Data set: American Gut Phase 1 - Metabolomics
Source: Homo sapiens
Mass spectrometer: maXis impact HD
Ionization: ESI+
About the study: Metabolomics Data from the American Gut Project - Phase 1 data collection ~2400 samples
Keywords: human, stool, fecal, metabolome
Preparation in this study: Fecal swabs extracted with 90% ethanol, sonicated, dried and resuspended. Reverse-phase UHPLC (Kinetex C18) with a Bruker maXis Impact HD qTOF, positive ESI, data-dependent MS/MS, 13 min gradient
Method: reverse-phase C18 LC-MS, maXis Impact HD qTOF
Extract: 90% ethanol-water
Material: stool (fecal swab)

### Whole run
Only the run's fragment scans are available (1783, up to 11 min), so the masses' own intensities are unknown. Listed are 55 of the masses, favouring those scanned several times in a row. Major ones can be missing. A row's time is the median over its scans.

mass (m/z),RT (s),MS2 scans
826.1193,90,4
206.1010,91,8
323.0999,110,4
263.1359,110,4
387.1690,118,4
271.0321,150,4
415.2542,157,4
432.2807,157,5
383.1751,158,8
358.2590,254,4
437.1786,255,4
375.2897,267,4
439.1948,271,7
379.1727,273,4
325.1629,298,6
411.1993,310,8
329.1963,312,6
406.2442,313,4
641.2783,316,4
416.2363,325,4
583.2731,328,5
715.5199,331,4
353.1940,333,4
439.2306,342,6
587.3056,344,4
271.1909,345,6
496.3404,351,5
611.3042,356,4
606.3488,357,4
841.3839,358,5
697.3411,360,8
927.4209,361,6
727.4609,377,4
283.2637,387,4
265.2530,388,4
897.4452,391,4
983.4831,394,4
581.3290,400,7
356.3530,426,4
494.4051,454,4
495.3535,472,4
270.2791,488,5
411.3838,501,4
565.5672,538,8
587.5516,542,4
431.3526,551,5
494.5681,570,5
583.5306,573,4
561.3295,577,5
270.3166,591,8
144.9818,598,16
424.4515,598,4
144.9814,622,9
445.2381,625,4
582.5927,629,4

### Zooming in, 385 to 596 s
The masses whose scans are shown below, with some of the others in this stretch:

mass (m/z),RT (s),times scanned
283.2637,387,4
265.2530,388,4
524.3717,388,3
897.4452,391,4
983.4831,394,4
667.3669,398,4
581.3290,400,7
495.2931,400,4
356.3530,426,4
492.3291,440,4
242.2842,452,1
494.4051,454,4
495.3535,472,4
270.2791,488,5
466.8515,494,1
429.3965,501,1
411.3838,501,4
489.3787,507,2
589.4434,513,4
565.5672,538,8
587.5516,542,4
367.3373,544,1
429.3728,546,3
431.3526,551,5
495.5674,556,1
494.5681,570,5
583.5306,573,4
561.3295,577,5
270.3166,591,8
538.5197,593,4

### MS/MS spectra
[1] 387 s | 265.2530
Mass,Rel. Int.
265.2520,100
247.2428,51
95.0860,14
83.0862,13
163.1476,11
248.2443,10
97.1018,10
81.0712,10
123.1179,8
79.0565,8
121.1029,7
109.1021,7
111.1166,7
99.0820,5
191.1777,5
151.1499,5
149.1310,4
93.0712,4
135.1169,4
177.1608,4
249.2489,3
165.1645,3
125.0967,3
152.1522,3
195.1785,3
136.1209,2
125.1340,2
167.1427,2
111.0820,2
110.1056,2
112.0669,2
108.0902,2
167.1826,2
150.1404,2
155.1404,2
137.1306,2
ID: Composition C18H33O+; not identified further.
Peaks:
  265.2520: C18H33O+ (precursor)
  247.2428: C18H31+ (loss of H2O)
  167.1427: C11H19O+ (loss of C7H14)
  165.1645: C12H21+
  135.1169: C10H15+
  125.0967: C8H13O+
  123.1179: C9H15+
  111.1166: C8H15+
  109.1021: C8H13+
  97.1018: C7H13+
  95.0860: C7H11+
  83.0862: C6H11+

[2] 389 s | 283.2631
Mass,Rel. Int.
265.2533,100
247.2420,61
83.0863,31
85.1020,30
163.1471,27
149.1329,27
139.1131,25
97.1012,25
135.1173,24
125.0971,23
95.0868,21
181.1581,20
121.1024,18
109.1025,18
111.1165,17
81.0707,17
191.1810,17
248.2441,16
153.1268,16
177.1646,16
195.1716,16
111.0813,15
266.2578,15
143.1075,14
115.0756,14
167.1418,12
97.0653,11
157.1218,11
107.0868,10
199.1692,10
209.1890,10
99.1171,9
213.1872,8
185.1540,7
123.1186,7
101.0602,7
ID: Composition C18H35O2+; not identified further.
Peaks:
  265.2533: C18H33O+ (loss of H2O)
  247.2420: C18H31+ (loss of 2 H2O)
  199.1692: C12H23O2+ (loss of C6H12)
  185.1540: C11H21O2+ (loss of C7H14)
  157.1218: C9H17O2+
  149.1329: C11H17+
  143.1075: C8H15O2+
  139.1131: C9H15O+
  135.1173: C10H15+
  125.0971: C8H13O+
  121.1024: C9H13+
  115.0756: C6H11O2+
  111.1165: C8H15+
  111.0813: C7H11O+
  109.1025: C8H13+
  101.0602: C5H9O2+
  99.1171: C7H15+
  97.1012: C7H13+
  97.0653: C6H9O+
  95.0868: C7H11+
  85.1020: C6H13+
  83.0863: C6H11+
  81.0707: C6H9+

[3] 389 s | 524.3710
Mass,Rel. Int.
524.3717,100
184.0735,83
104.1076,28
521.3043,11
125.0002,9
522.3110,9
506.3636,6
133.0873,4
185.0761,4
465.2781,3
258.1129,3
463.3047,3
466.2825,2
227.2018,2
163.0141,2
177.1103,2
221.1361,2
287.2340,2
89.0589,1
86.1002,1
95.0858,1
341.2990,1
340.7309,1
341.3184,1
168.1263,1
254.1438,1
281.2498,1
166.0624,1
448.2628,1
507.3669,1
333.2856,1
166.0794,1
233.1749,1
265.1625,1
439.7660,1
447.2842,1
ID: [M+H]+ of LPC 18:0, C26H54NO7P (rule-based lipid annotation). The spectrum gives chain length, not branching or attachment site.
Peaks:
  524.3717: C26H55NO7P+ (precursor)
  506.3636: C26H53NO6P+ (loss of H2O)
  184.0735: C5H15NO4P+
  125.0002: C2H6O4P+
  104.1076: C5H14NO+

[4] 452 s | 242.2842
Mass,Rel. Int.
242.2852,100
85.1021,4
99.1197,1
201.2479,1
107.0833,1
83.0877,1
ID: Composition C16H36N+; not identified further. Likely class: Organonitrogen compounds.
Peaks:
  242.2852: C16H36N+ (precursor)
  85.1021: C6H13+

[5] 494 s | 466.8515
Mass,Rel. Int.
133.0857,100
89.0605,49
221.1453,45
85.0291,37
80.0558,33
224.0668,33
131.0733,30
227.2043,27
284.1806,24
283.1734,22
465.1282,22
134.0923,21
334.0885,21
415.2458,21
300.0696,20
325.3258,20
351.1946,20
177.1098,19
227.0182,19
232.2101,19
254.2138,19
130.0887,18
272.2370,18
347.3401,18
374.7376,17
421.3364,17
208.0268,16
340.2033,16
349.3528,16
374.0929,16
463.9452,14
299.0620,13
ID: Small ions: 89.0605 C4H9O2+, 85.0291 C4H5O2+.

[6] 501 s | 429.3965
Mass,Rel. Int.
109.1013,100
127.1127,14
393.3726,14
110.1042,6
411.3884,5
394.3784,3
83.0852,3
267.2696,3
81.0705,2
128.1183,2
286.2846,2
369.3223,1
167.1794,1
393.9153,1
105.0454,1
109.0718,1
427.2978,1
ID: C26H53O4+; most likely C26H52O4 as [M+H]+. No structure assigned. Likely class: Fatty Acyls.
Peaks:
  393.3726: C26H49O2+ (loss of 2 H2O)
  127.1127: C8H15O+
  109.1013: C8H13+

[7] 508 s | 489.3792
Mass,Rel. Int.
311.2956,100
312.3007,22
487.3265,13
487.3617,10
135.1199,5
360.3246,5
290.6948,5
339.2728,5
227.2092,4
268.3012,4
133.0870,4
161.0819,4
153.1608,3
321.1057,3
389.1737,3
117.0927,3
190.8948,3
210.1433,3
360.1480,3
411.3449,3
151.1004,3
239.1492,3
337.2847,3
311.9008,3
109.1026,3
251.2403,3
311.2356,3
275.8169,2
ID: C27H53O7+; most likely C27H52O7 as [M+H]+. No structure assigned.
Peaks:
  311.2956: C20H39O2+
Candidates for C27H52O7 [M+H]+, with the chance of each:
  CCCCCCCCCCCCCCCCCC(=O)OCCOCCOCCOCCC(=O)O, p=0.23
  CCCCCCCCCCCCCCCCCC(=O)OCCOCCOCCOCC(=O)OC, p=0.04
  none of these, p=0.73

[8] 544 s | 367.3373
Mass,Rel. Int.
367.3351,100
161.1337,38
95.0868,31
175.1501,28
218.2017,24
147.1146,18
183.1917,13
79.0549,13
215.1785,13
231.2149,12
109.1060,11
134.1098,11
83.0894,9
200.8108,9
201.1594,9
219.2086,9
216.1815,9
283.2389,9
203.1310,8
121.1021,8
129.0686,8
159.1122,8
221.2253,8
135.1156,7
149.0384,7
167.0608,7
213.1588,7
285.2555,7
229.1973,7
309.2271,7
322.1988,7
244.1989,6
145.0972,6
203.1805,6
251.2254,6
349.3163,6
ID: Composition C27H43+; not identified further. A better scan would help confirm this.

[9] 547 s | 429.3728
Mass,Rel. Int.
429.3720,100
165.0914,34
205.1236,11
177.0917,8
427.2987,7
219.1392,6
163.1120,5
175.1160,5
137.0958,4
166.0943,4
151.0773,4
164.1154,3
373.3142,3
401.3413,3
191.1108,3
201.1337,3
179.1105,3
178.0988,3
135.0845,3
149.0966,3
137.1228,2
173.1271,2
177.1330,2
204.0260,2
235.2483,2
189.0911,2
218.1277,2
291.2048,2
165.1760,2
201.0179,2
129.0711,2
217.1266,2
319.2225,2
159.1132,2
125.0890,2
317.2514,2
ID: Composition C29H49O2+; not identified further.
Peaks:
  429.3720: C29H49O2+ (precursor)
  401.3413: C27H45O2+ (loss of C2H4)
  219.1392: C14H19O2+
  205.1236: C13H17O2+
  189.0911: C12H13O2+
  177.0917: C11H13O2+
  165.0914: C10H13O2+
  163.1120: C11H15O+
  149.0966: C10H13O+
  137.0958: C9H13O+
  129.0711: C10H9+

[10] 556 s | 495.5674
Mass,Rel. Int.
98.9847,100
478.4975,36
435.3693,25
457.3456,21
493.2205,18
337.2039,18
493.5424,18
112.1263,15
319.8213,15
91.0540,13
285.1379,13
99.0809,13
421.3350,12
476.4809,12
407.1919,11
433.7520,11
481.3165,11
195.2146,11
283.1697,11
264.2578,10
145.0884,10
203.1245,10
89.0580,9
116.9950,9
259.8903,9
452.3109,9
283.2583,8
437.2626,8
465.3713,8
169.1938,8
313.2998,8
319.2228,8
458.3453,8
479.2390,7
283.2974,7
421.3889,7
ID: Small ions: 99.0809 C6H11O+, 91.0540 C7H7+.

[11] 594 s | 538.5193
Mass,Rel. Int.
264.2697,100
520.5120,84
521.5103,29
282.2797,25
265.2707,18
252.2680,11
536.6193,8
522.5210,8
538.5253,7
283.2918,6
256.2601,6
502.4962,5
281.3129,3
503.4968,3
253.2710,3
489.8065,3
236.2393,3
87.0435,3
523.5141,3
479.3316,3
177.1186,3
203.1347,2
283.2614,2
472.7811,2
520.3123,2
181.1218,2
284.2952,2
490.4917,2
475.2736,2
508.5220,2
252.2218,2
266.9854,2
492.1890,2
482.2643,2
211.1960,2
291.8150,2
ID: Lipid: Cer 18:1;O2/16:0 (C34H67NO3, [M+H]+).
Peaks:
  538.5253: C34H68NO3+ (precursor)
  520.5120: C34H66NO2+ (loss of H2O)
  282.2797: C18H36NO+
  264.2697: C18H34N+

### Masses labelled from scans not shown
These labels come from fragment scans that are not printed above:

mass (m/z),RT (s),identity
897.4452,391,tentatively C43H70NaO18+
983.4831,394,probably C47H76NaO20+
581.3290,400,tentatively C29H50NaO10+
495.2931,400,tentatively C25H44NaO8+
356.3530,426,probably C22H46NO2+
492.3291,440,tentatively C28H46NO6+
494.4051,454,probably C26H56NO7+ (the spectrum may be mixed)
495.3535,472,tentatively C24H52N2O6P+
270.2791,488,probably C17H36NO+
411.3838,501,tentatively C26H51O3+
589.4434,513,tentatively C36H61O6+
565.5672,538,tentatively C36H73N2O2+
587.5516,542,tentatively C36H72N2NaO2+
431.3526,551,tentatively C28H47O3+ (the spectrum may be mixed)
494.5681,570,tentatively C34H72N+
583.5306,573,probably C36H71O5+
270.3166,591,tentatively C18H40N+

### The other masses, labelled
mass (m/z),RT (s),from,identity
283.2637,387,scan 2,C18H35O2+
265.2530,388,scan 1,C18H33O+
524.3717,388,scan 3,"LPC 18:0, C26H54NO7P [M+H]+"
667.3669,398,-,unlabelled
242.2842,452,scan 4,C16H36N+
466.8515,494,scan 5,unlabelled
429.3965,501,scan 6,probably C26H52O4 [M+H]+
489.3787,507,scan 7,probably C27H52O7 [M+H]+
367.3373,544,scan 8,probably C27H43+
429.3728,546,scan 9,C29H49O2+
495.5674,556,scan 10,unlabelled
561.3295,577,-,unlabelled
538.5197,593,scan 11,"Cer 18:1;O2/16:0, C34H67NO3 [M+H]+"